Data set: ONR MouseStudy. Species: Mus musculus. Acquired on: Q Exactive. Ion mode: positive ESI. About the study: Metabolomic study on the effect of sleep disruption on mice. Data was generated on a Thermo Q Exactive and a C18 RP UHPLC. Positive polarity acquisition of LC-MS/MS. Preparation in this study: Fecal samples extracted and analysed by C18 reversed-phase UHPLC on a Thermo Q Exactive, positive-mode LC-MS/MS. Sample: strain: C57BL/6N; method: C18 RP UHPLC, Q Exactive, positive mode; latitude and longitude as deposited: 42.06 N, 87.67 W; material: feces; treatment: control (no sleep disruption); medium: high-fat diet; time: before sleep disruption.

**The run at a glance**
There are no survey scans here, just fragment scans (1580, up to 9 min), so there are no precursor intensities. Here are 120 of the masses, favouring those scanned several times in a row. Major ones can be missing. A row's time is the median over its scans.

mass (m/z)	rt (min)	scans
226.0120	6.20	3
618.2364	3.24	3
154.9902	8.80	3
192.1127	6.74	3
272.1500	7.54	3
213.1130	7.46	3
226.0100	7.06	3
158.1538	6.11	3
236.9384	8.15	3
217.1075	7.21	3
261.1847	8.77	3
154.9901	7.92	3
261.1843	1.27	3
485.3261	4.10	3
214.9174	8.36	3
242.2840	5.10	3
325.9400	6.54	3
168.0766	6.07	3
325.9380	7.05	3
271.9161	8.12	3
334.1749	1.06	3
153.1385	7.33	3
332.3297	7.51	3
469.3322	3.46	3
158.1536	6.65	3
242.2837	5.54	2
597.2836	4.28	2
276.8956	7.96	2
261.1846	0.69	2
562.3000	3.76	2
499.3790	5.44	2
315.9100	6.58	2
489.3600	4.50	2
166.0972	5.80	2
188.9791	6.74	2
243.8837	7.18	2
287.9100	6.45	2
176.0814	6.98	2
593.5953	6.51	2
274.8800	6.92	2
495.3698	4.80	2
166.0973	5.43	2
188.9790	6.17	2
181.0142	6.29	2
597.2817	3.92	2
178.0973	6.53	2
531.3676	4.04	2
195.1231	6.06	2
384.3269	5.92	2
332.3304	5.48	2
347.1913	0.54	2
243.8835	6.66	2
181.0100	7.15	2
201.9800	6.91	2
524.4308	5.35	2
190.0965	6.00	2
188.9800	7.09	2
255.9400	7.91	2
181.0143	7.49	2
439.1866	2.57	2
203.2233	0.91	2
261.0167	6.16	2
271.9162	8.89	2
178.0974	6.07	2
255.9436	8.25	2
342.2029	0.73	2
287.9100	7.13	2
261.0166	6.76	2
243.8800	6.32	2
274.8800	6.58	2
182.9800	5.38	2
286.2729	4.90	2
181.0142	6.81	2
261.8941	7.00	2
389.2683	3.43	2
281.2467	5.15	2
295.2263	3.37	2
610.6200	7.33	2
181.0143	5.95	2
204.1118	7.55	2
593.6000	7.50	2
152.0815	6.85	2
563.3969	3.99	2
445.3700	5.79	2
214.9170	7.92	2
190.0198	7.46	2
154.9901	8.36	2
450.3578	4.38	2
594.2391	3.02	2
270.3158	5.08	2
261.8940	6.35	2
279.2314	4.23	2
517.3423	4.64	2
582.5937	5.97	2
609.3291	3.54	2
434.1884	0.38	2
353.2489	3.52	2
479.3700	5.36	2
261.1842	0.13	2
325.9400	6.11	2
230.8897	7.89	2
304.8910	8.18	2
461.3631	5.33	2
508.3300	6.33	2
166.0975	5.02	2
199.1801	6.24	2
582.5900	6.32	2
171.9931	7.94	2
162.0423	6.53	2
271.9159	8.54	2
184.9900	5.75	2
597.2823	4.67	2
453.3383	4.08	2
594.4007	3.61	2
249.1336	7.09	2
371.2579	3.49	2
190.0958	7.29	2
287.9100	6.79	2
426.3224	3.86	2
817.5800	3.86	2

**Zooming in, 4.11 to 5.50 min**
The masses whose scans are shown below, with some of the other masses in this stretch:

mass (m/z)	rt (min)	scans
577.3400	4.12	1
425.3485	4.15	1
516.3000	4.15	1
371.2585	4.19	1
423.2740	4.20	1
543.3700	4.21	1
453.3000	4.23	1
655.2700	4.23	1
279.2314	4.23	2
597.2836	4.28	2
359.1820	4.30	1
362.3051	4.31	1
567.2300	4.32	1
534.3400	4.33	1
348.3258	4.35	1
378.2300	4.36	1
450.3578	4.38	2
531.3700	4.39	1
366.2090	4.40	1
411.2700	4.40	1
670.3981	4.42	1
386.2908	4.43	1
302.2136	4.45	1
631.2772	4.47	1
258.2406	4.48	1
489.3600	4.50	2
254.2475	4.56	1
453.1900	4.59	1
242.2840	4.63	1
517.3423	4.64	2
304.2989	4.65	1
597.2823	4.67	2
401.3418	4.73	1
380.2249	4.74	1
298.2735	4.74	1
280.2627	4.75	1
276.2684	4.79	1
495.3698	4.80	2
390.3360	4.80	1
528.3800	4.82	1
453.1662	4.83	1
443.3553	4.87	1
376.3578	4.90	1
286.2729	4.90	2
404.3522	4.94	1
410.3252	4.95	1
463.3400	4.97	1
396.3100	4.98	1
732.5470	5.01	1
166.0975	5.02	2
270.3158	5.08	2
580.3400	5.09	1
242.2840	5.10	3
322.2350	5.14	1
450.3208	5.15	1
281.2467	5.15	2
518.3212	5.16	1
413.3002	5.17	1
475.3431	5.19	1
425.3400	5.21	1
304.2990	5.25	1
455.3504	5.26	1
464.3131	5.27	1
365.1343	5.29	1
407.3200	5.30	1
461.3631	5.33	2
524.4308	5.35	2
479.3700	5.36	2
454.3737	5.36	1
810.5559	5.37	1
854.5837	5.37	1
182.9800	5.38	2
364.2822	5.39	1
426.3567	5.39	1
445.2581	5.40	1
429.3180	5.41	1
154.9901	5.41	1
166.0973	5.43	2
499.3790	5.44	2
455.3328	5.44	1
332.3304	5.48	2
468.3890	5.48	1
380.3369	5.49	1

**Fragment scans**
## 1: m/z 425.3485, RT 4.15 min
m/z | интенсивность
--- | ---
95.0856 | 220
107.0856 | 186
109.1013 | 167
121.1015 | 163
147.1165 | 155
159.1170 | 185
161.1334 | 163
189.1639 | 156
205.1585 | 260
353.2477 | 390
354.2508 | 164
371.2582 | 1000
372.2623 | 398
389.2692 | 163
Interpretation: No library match. No confident formula. Low-mass fragments fit 161.1334 C12H17+, 159.1170 C12H15+, 147.1165 C11H15+, 121.1015 C9H13+, 109.1013 C8H13+, 107.0856 C8H11+, 95.0856 C7H11+.

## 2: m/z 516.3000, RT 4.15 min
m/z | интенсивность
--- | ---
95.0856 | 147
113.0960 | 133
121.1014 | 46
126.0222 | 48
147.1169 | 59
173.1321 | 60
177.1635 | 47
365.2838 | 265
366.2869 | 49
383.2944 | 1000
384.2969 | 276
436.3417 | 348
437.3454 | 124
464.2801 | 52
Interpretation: Ion C26H46NO7S+, likely [M+H]+ of C26H45NO7S; structure open.

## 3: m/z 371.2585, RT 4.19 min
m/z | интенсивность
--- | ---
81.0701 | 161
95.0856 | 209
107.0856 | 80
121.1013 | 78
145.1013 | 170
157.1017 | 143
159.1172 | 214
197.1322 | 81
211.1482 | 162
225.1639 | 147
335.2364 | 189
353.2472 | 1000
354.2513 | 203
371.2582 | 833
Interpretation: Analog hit: cholic acid | CC(CCC(=O)O)C1CCC2C3C(O)CC4CC(O)CCC4(C)C3CC(O)C12C | [M+H-2H2O]+ | delta -2.0157 | -H2. (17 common, 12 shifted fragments) That gives C24H35O3+. The scaffold is a hypothesis.
Assigned peaks:
  81.0701: C6H9+
  95.0856: C7H11+
  107.0856: C8H11+
  121.1013: C9H13+
  145.1013: C11H13+
  157.1017: C12H13+
  159.1172: C12H15+
  197.1322: C15H17+
  211.1482: C16H19+
  225.1639: C17H21+
  335.2364: C24H31O+ loss of 2 H2O
  353.2472: C24H33O2+ loss of H2O
  371.2582: precursor

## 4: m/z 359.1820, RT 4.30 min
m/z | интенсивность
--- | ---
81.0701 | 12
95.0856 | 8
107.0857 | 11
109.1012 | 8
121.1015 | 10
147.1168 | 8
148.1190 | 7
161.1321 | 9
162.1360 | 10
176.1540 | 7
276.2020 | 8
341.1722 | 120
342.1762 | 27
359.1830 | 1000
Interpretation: Ion C19H28NaO5+, likely [M+Na]+ of C19H28O5; structure open.
Assigned peaks:
  81.0701: C6H9+
  95.0856: C7H11+
  107.0857: C8H11+
  109.1012: C8H13+
  121.1015: C9H13+
  147.1168: C11H15+
  161.1321: C12H17+
  341.1722: C19H26NaO4+ loss of H2O
  359.1830: precursor

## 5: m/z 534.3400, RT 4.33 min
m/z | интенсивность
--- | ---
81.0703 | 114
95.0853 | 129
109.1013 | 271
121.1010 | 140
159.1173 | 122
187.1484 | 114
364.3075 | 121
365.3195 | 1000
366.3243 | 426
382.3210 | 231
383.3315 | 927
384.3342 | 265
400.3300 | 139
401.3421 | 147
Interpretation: Composition C28H49NNaO7+; not identified further. Another ion of the same compound would help confirm this.
Assigned peaks:
  81.0703: C6H9+
  95.0853: C7H11+
  109.1013: C8H13+
  121.1010: C9H13+
  159.1173: C12H15+
  187.1484: C14H19+
  364.3075: C19H42NO5+
  383.3315: C27H43O+
  401.3421: C27H45O2+

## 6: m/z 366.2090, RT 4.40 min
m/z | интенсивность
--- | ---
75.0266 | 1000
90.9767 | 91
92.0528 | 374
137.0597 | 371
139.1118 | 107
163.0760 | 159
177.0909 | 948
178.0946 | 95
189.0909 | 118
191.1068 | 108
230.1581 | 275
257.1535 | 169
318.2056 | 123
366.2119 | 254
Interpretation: Ion C20H32NO3S+, likely [M+H]+ of C20H31NO3S; structure open.
Structure candidates for C20H31NO3S [M+H]+, most likely first:
  CSCCNC(=O)C(C)CCCC1(C)CCc2cc(O)cc(C)c2O1 (in silico) (16%)
  none of these (84%)
Assigned peaks:
  75.0266: C3H7S+
  92.0528: C3H10NS+
  137.0597: C8H9O2+
  139.1118: C9H15O+
  163.0760: C10H11O2+
  177.0909: C11H13O2+
  189.0909: C12H13O2+
  191.1068: C12H15O2+
  230.1581: C12H24NOS+
  257.1535: C17H21O2+
  318.2056: C19H28NO3+ loss of CH4S
  366.2119: precursor

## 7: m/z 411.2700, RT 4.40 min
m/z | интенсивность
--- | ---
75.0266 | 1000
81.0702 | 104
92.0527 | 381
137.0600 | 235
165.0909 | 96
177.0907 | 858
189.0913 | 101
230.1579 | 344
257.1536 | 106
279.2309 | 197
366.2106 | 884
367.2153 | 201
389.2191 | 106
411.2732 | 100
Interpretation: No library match. No confident formula. Low-mass fragments fit 81.0702 C6H9+.

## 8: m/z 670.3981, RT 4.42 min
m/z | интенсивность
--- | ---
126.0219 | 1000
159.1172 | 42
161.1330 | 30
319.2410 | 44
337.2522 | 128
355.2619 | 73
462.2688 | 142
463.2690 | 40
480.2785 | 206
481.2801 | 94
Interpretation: Ion formula probably C35H60NO9S+.
Assigned peaks:
  126.0219: C2H8NO3S+
  159.1172: C12H15+
  319.2410: C24H31+
  337.2522: C24H33O+
  355.2619: C24H35O2+
  463.2690: C26H39O7+
  480.2785: C26H42NO5S+

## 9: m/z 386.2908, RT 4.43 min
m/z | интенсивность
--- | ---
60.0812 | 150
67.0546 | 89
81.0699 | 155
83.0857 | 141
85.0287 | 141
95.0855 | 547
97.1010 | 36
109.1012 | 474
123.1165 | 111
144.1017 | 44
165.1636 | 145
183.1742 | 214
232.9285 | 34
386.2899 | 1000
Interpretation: Composition C21H40NO5+; not identified further.
Assigned peaks:
  60.0812: C3H10N+
  67.0546: C5H7+
  81.0699: C6H9+
  83.0857: C6H11+
  85.0287: C4H5O2+
  95.0855: C7H11+
  97.1010: C7H13+
  109.1012: C8H13+
  123.1165: C9H15+
  144.1017: C7H14NO2+
  165.1636: C12H21+
  183.1742: C12H23O+
  386.2899: precursor

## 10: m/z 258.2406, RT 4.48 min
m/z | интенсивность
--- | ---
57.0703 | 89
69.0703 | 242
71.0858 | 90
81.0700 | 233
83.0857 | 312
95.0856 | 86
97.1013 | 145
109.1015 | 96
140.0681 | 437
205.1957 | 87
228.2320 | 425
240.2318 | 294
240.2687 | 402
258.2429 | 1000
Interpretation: Ion formula probably C15H32NO2+.
Assigned peaks:
  57.0703: C4H9+
  69.0703: C5H9+
  71.0858: C5H11+
  81.0700: C6H9+
  83.0857: C6H11+
  95.0856: C7H11+
  97.1013: C7H13+
  109.1015: C8H13+
  205.1957: C15H25+ loss of 2 H2O + NH3
  228.2320: C14H30NO+ loss of CH2O
  240.2318: C15H30NO+ loss of H2O
  258.2429: precursor

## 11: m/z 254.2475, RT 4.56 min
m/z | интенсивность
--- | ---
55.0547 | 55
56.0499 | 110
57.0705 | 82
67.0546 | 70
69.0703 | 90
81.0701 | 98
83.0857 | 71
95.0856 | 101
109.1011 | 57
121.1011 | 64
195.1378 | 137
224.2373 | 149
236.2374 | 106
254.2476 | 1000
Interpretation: Composition C16H32NO+; not identified further.
Assigned peaks:
  55.0547: C4H7+
  56.0499: C3H6N+
  57.0705: C4H9+
  67.0546: C5H7+
  69.0703: C5H9+
  81.0701: C6H9+
  83.0857: C6H11+
  95.0856: C7H11+
  109.1011: C8H13+
  121.1011: C9H13+
  224.2373: C15H30N+ loss of CH2O
  236.2374: C16H30N+ loss of H2O
  254.2476: precursor

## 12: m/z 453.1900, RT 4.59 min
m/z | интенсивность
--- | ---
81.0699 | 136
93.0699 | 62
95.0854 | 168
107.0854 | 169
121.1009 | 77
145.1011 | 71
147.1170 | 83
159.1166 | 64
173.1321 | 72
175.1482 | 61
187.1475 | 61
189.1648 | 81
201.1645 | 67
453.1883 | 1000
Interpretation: Ion formula probably C24H30NaO7+. This spectrum alone may not be enough to confirm it.
Assigned peaks:
  81.0699: C6H9+
  93.0699: C7H9+
  95.0854: C7H11+
  107.0854: C8H11+
  121.1009: C9H13+
  145.1011: C11H13+
  147.1170: C11H15+
  159.1166: C12H15+
  173.1321: C13H17+
  175.1482: C13H19+
  187.1475: C14H19+
  189.1648: C14H21+
  201.1645: C15H21+
  453.1883: precursor

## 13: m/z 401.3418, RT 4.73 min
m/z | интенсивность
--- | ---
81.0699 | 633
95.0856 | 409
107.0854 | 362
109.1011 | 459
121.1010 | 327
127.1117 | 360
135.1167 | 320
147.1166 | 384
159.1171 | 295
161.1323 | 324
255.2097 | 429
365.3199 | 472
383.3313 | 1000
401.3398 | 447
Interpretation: Composition C27H45O2+; not identified further.
Structure candidates for C27H44O2 [M+H]+, most likely first:
  CC(C)C(=O)C=CC(C)C1CCC2C3CCC4CC(O)CCC4(C)C3CCC12C (in silico) (6%)
  25-epoxycholesterol, CC(CCC1OC1(C)C)C1CCC2C3CC=C4CC(O)CCC4(C)C3CCC12C (4%)
  CC(C)C(=O)CCC(C)C1CCC2C3CC=C4CCCC(O)C4(C)C3CCC12C (3%)
  none of these (87%)
Assigned peaks:
  81.0699: C6H9+
  95.0856: C7H11+
  107.0854: C8H11+
  109.1011: C8H13+
  121.1010: C9H13+
  127.1117: C8H15O+
  135.1167: C10H15+
  147.1166: C11H15+
  159.1171: C12H15+
  161.1323: C12H17+
  255.2097: C19H27+
  365.3199: C27H41+ loss of 2 H2O
  383.3313: C27H43O+ loss of H2O
  401.3398: precursor

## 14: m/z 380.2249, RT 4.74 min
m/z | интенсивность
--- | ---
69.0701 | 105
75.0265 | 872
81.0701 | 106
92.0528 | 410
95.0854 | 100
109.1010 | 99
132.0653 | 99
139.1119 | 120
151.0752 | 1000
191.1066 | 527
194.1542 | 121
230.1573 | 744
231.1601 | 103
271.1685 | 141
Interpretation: Ion C21H34NO3S+, likely [M+H]+ of C21H33NO3S; structure open.
Structure candidates for C21H33NO3S [M+H]+, most likely first:
  CSCCNC(=O)C(C)CCCC1(C)CCc2cc(O)c(C)c(C)c2O1 (in silico) (21%)
  none of these (79%)
Assigned peaks:
  69.0701: C5H9+
  75.0265: C3H7S+
  81.0701: C6H9+
  92.0528: C3H10NS+
  95.0854: C7H11+
  109.1010: C8H13+
  132.0653: C5H10NO3+
  139.1119: C9H15O+
  151.0752: C9H11O2+
  191.1066: C12H15O2+
  194.1542: C12H20NO+
  230.1573: C12H24NOS+
  271.1685: C18H23O2+

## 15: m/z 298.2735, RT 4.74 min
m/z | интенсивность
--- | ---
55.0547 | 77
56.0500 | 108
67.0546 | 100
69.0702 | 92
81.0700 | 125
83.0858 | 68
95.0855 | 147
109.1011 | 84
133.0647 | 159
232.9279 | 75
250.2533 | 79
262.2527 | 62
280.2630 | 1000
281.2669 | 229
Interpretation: Composition C18H36NO2+; not identified further.
Assigned peaks:
  55.0547: C4H7+
  56.0500: C3H6N+
  67.0546: C5H7+
  69.0702: C5H9+
  81.0700: C6H9+
  83.0858: C6H11+
  95.0855: C7H11+
  109.1011: C8H13+
  250.2533: C17H32N+ loss of CH4O2
  262.2527: C18H32N+ loss of 2 H2O
  280.2630: C18H34NO+ loss of H2O

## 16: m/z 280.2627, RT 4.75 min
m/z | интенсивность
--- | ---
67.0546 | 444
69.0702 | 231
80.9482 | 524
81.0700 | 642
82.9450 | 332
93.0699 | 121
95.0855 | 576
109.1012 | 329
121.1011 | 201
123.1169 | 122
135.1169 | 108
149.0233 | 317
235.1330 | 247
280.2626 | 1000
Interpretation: Composition C18H34NO+; not identified further.
Assigned peaks:
  67.0546: C5H7+
  69.0702: C5H9+
  81.0700: C6H9+
  93.0699: C7H9+
  95.0855: C7H11+
  109.1012: C8H13+
  121.1011: C9H13+
  123.1169: C9H15+
  135.1169: C10H15+
  280.2626: precursor

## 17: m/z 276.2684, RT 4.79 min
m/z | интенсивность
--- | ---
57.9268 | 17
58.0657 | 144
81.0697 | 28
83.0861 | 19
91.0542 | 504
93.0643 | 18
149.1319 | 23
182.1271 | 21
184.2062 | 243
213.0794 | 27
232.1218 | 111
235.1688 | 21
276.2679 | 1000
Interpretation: Composition C19H34N+; not identified further. Class: Benzene and substituted derivatives.
Assigned peaks:
  58.0657: C3H8N+
  81.0697: C6H9+
  91.0542: C7H7+
  149.1319: C11H17+
  184.2062: C12H26N+ loss of C7H8
  276.2679: precursor

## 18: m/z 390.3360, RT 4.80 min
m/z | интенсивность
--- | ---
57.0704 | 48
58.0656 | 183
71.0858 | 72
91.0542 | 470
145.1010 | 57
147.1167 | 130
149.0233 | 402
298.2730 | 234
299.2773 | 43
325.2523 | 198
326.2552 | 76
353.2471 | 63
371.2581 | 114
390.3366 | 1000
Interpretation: Ion C25H44NO2+, likely [M]+ of C25H44NO2; structure open.
Structure candidates for C25H44NO2 [M]+, most likely first:
  C[N+](C)(CCCCCCCCCCCCCCCC(=O)O)Cc1ccccc1 (in silico) (17%)
  COC(=O)CCCCCCCCCCCCCC[N+](C)(C)Cc1ccccc1 (in silico) (4%)
  none of these (79%)
Assigned peaks:
  57.0704: C4H9+
  58.0656: C3H8N+
  71.0858: C5H11+
  91.0542: C7H7+
  145.1010: C11H13+
  147.1167: C11H15+
  298.2730: C18H36NO2+ loss of C7H8
  390.3366: precursor

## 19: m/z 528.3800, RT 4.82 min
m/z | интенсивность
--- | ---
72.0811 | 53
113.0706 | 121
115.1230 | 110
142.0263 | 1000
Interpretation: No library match. No confident formula. Low-mass fragments fit 115.1230 C6H15N2+, 113.0706 C5H9N2O+, 72.0811 C4H10N+.

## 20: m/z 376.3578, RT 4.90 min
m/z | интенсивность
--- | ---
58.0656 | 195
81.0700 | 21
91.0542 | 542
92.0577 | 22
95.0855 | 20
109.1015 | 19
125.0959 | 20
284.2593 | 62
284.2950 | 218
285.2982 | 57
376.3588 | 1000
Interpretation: Ion C25H46NO+, likely [M]+ of C25H46NO; structure open. Class: Benzene and substituted derivatives.
Structure candidates for C25H46NO [M]+, most likely first:
  C[N+](C)(CCCCCCCCCCCCCCCCO)Cc1ccccc1 (in silico) (18%)
  none of these (82%)
Assigned peaks:
  58.0656: C3H8N+
  91.0542: C7H7+
  284.2950: C18H38NO+ loss of C7H8
  376.3588: precursor

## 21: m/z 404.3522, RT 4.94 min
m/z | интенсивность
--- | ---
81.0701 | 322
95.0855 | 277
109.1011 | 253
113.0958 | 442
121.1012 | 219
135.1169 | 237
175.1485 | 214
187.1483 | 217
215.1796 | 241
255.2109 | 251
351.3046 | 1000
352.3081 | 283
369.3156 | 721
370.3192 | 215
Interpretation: Ion formula probably C26H46NO2+.
Structure candidates for C26H42O2 [M+NH4]+, most likely first:
  CCC(=O)CCC(C)C1CCC2C3CC=C4CC(O)CCC4(C)C3CCC12C (35%)
  CC(C)C(=O)CCCC1CCC2C3CC=C4CC(O)CCC4(C)C3CCC12C (5%)
  CC(=O)CCC(C)C1CCC2C3CC=C4CC(C)(O)CCC4(C)C3CCC12C (5%)
  none of these (55%)
Assigned peaks:
  81.0701: C6H9+
  95.0855: C7H11+
  109.1011: C8H13+
  113.0958: C7H13O+
  121.1012: C9H13+
  135.1169: C10H15+
  175.1485: C13H19+
  187.1483: C14H19+
  215.1796: C16H23+
  351.3046: C26H39+ loss of 2 H2O + NH3
  369.3156: C26H41O+ loss of H2O + NH3

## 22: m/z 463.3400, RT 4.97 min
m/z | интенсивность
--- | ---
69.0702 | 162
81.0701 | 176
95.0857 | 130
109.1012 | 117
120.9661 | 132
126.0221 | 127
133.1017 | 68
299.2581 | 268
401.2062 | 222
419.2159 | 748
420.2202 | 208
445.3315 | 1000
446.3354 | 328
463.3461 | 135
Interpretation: Ion formula probably C28H47O5+.
Structure candidates for C28H46O5 [M+H]+, most likely first:
  Hippuristanol, CC1CC2(OC3CC4C5CCC6CC(O)CCC6(C)C5C(O)CC4(C)C3C2(C)O)OC1(C)C (23%)
  CC1(C)CCCC2(OC3CC4C5CCC6CC(O)CCC6(C)C5C(O)CC4(C)C3C2(C)O)O1 (11%)
  C=C1CCCC2(C)OCC(C)C3CC(O)(C(=O)CCCCCCC)C(C)(O)C4C(C1)OC2C34 (3%)
  none of these (63%)
Assigned peaks:
  69.0702: C5H9+
  81.0701: C6H9+
  95.0857: C7H11+
  109.1012: C8H13+
  133.1017: C10H13+
  299.2581: C18H35O3+
  445.3315: C28H45O4+ loss of H2O
  463.3461: precursor

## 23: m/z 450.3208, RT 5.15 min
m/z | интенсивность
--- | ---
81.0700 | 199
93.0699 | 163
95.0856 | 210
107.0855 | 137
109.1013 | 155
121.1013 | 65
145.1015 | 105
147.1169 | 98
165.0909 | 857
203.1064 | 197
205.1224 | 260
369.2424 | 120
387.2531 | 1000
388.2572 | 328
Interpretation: Composition C26H44NO5+; not identified further.
Assigned peaks:
  81.0700: C6H9+
  93.0699: C7H9+
  95.0856: C7H11+
  107.0855: C8H11+
  109.1013: C8H13+
  121.1013: C9H13+
  145.1015: C11H13+
  147.1169: C11H15+
  165.0909: C10H13O2+
  203.1064: C13H15O2+
  205.1224: C13H17O2+
  369.2424: C24H33O3+
  387.2531: C24H35O4+

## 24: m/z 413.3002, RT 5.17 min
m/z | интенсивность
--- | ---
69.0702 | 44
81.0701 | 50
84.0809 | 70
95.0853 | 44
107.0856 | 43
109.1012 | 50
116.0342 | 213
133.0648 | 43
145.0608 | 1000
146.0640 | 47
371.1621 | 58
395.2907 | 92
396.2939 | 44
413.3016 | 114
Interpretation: Composition C22H41N2O5+; not identified further. Another ion of the same compound would help confirm this.
Assigned peaks:
  69.0702: C5H9+
  81.0701: C6H9+
  84.0809: C5H10N+
  95.0853: C7H11+
  107.0856: C8H11+
  109.1012: C8H13+
  116.0342: C4H6NO3+
  133.0648: C9H9O+
  145.0608: C5H9N2O3+
  395.2907: C22H39N2O4+ loss of H2O
  413.3016: precursor

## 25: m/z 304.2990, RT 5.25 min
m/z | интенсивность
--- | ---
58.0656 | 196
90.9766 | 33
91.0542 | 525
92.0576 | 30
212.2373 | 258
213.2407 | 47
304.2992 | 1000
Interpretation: Likely Benzododecinium, CCCCCCCCCCCC[N+](C)(C)Cc1ccccc1 or a close isomer (C21H38N, [M]+). Class: Benzene and substituted derivatives.
Assigned peaks:
  58.0656: C3H8N+
  91.0542: C7H7+
  212.2373: C14H30N+ loss of C7H8
  304.2992: precursor

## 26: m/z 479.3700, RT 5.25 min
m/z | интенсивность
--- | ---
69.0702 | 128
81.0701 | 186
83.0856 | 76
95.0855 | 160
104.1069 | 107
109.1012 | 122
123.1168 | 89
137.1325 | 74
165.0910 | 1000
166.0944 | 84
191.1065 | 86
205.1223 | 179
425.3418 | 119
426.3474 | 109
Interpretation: [M+H]+ of C29H50O5; a weak lead is Cc1c(C)c2c(c(C)c1O)CCC(C)(CCCC(C)CCCC(C)(O)CCC(O)C(C)(C)O)O2 or something close to it.
Structure candidates for C29H50O5 [M+H]+, most likely first:
  Cc1c(C)c2c(c(C)c1O)CCC(C)(CCCC(C)CCCC(C)(O)CCC(O)C(C)(C)O)O2 (12%)
  CCC(O)C(O)CCC(C)(O)CCCC(C)CCCC1(C)CCc2c(C)c(O)c(C)c(C)c2O1 (6%)
  Cc1c(C)c2c(c(C)c1O)CCC(C)(CCCC(CO)CCCC(CO)CCCC(C)CO)O2 (4%)
  none of these (78%)
Assigned peaks:
  69.0702: C5H9+
  81.0701: C6H9+
  83.0856: C6H11+
  95.0855: C7H11+
  109.1012: C8H13+
  123.1168: C9H15+
  137.1325: C10H17+
  165.0910: C10H13O2+
  191.1065: C12H15O2+
  205.1223: C13H17O2+
  425.3418: C29H45O2+ loss of 3 H2O
  426.3474: C29H46O2+•

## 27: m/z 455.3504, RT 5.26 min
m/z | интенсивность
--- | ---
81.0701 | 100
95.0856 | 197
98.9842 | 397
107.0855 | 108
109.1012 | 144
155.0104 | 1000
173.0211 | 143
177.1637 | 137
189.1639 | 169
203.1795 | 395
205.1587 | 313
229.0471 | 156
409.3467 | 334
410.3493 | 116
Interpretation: Composition C30H47O3+; not identified further.
Assigned peaks:
  81.0701: C6H9+
  95.0856: C7H11+
  107.0855: C8H11+
  109.1012: C8H13+
  177.1637: C13H21+
  189.1639: C14H21+
  203.1795: C15H23+
  205.1587: C14H21O+
  409.3467: C29H45O+ loss of CH2O2

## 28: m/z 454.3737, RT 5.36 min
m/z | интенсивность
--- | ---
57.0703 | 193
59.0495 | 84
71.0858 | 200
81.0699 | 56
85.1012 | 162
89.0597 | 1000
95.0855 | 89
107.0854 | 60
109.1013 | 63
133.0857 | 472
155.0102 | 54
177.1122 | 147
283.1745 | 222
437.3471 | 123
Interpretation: [M+NH4]+ of C23H48O7; a weak lead is CCCCCCCCCCCOCCOCCOCCOCCOCCOCCO or something close to it.
Assigned peaks:
  57.0703: C4H9+
  59.0495: C3H7O+
  71.0858: C5H11+
  81.0699: C6H9+
  85.1012: C6H13+
  89.0597: C4H9O2+
  95.0855: C7H11+
  107.0854: C8H11+
  109.1013: C8H13+
  133.0857: C6H13O3+
  177.1122: C8H17O4+
  283.1745: C12H27O7+
  437.3471: C23H49O7+ loss of NH3

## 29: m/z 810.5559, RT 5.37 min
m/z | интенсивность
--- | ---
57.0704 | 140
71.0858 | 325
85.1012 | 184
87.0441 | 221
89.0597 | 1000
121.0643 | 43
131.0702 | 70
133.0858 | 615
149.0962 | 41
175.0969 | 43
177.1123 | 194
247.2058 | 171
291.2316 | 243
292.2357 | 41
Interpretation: Ion C41H80NO14+, likely [M+NH4]+ of C41H76O14; structure open. Class: Phenol ethers.
Structure candidates for C41H76O14 [M+NH4]+, most likely first:
  CCCCCCCCCc1ccc(OCCOCCOCCOCCOCCOCCOCCOCCOCCOCCOCCOCCOCCO)cc1 (46%)
  CCCCCCC(C)(C)c1ccc(OCCOCCOCCOCCOCCOCCOCCOCCOCCOCCOCCOCCOCCO)cc1 (7%)
  CCC(C)CCC(CC)c1ccc(OCCOCCOCCOCCOCCOCCOCCOCCOCCOCCOCCOCCOCCO)cc1 (5%)
  CCCCCC(C)(CC)c1ccc(OCCOCCOCCOCCOCCOCCOCCOCCOCCOCCOCCOCCOCCO)cc1 (4%)
  none of these (38%)
Assigned peaks:
  57.0704: C4H9+
  71.0858: C5H11+
  85.1012: C6H13+
  87.0441: C4H7O2+
  89.0597: C4H9O2+
  121.0643: C8H9O+
  131.0702: C6H11O3+
  133.0858: C6H13O3+
  149.0962: C10H13O+
  175.0969: C8H15O4+
  177.1123: C8H17O4+
  247.2058: C17H27O+
  291.2316: C19H31O2+

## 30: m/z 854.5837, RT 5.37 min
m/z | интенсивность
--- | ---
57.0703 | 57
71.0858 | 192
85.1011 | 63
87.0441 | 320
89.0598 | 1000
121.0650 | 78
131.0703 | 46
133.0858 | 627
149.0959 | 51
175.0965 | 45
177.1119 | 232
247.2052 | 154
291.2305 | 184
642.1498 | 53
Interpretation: [M+NH4]+ of C43H80O15; a weak lead is CCCCCCCCCc1ccc(OCCOCCOCCOCCOCCOCCOCCOCCOCCOCCOCCOCCOCCOCCO)cc1 or something close to it.
Structure candidates for C43H80O15 [M+NH4]+, most likely first:
  CCCCCCCCCc1ccc(OCCOCCOCCOCCOCCOCCOCCOCCOCCOCCOCCOCCOCCOCCO)cc1 (33%)
  CCC(C)CCC(CC)c1ccc(OCCOCCOCCOCCOCCOCCOCCOCCOCCOCCOCCOCCOCCOCCO)cc1 (6%)
  CCCCCCC(C)(C)c1ccc(OCCOCCOCCOCCOCCOCCOCCOCCOCCOCCOCCOCCOCCOCCO)cc1 (4%)
  none of these (57%)
Assigned peaks:
  57.0703: C4H9+
  71.0858: C5H11+
  85.1011: C6H13+
  87.0441: C4H7O2+
  89.0598: C4H9O2+
  121.0650: C8H9O+
  131.0703: C6H11O3+
  133.0858: C6H13O3+
  149.0959: C10H13O+
  175.0965: C8H15O4+
  177.1119: C8H17O4+
  247.2052: C17H27O+
  291.2305: C19H31O2+

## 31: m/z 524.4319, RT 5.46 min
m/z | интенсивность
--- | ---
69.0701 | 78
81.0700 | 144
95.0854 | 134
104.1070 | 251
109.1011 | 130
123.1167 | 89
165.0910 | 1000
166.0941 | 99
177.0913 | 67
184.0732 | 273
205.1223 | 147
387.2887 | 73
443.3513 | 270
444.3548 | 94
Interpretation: Ion formula probably C31H58NO5+.
Assigned peaks:
  69.0701: C5H9+
  81.0700: C6H9+
  95.0854: C7H11+
  109.1011: C8H13+
  123.1167: C9H15+
  165.0910: C10H13O2+
  177.0913: C11H13O2+
  205.1223: C13H17O2+
  443.3513: C29H47O3+

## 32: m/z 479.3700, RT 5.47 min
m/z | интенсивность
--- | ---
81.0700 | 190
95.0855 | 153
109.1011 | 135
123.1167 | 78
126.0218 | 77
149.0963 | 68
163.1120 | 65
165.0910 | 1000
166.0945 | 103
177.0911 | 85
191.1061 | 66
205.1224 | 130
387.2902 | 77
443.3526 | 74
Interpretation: Ion C29H51O5+, likely [M+H]+ of C29H50O5; structure open.
Assigned peaks:
  81.0700: C6H9+
  95.0855: C7H11+
  109.1011: C8H13+
  123.1167: C9H15+
  149.0963: C10H13O+
  163.1120: C11H15O+
  165.0910: C10H13O2+
  177.0911: C11H13O2+
  191.1061: C12H15O2+
  205.1224: C13H17O2+
  443.3526: C29H47O3+ loss of 2 H2O

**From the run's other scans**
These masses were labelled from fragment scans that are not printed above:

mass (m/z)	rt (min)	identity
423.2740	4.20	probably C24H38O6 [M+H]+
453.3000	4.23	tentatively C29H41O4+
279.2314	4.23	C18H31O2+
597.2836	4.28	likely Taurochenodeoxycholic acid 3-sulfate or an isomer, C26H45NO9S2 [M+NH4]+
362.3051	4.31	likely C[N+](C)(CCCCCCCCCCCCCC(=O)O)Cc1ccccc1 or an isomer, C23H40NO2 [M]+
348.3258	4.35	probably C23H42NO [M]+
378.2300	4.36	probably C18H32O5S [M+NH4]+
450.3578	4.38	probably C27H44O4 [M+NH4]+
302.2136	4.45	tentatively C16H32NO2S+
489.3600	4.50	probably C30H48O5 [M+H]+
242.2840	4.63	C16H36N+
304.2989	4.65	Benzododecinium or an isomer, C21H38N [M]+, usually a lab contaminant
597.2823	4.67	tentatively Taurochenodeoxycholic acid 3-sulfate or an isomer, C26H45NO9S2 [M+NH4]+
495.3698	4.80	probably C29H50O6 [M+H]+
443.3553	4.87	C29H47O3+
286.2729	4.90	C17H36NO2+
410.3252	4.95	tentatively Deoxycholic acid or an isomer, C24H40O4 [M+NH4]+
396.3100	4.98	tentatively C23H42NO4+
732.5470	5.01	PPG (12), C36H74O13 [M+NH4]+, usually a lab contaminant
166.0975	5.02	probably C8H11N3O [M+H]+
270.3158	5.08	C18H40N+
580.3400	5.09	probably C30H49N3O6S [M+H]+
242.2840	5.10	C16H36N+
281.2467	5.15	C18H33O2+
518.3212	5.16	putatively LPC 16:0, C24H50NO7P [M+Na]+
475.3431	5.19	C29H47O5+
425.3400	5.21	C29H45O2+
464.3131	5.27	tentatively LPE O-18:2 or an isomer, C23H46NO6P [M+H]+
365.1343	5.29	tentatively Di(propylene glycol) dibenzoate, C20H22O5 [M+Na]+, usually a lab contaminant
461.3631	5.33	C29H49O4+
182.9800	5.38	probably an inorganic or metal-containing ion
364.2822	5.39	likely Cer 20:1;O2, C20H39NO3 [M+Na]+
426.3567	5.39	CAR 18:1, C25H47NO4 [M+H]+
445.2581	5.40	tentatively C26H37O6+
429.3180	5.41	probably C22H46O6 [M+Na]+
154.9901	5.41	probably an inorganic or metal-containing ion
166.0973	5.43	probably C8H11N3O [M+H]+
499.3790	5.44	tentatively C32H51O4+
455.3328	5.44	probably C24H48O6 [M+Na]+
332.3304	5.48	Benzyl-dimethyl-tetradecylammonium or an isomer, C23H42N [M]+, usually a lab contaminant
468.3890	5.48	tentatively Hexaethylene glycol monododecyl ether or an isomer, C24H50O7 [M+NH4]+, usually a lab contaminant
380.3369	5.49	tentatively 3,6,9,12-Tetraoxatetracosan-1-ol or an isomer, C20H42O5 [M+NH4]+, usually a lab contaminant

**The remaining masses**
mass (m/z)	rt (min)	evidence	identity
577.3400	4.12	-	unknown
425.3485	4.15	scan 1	unknown
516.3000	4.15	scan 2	probably C26H45NO7S [M+H]+
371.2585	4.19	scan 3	C24H35O3+
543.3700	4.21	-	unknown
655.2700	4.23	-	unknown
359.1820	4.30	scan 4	probably C19H28O5 [M+Na]+
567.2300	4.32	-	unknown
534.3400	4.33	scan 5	probably C28H49NNaO7+
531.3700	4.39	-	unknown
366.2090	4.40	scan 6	probably C20H31NO3S [M+H]+
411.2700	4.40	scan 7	unknown
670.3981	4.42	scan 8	tentatively C35H60NO9S+
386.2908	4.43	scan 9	C21H40NO5+
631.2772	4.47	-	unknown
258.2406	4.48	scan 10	tentatively C15H32NO2+
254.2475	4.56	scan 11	C16H32NO+
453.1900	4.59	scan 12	tentatively C24H30NaO7+
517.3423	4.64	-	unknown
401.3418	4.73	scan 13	C27H45O2+
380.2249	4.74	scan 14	probably C21H33NO3S [M+H]+
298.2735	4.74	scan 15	C18H36NO2+
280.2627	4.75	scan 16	C18H34NO+
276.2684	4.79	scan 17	C19H34N+
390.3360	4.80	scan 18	probably C25H44NO2 [M]+
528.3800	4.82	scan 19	unknown
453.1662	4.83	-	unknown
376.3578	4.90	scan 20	probably C25H46NO [M]+
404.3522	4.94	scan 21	tentatively C26H46NO2+
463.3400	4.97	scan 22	tentatively C28H47O5+
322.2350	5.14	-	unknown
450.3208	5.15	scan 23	C26H44NO5+
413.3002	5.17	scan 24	probably C22H41N2O5+
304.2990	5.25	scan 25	likely Benzododecinium or an isomer, C21H38N [M]+, usually a lab contaminant
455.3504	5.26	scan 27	C30H47O3+
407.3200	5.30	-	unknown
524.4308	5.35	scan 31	tentatively C31H58NO5+
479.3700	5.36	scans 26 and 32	tentatively Cc1c(C)c2c(c(C)c1O)CCC(C)(CCCC(C)CCCC(C)(O)CCC(O)C(C)(C)O)O2 or an isomer, C29H50O5 [M+H]+
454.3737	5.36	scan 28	tentatively CCCCCCCCCCCOCCOCCOCCOCCOCCOCCO or an isomer, C23H48O7 [M+NH4]+, usually a lab contaminant
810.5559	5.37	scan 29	probably C41H76O14 [M+NH4]+
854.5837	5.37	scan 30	tentatively CCCCCCCCCc1ccc(OCCOCCOCCOCCOCCOCCOCCOCCOCCOCCOCCOCCOCCOCCO)cc1 or an isomer, C43H80O15 [M+NH4]+, usually a lab contaminant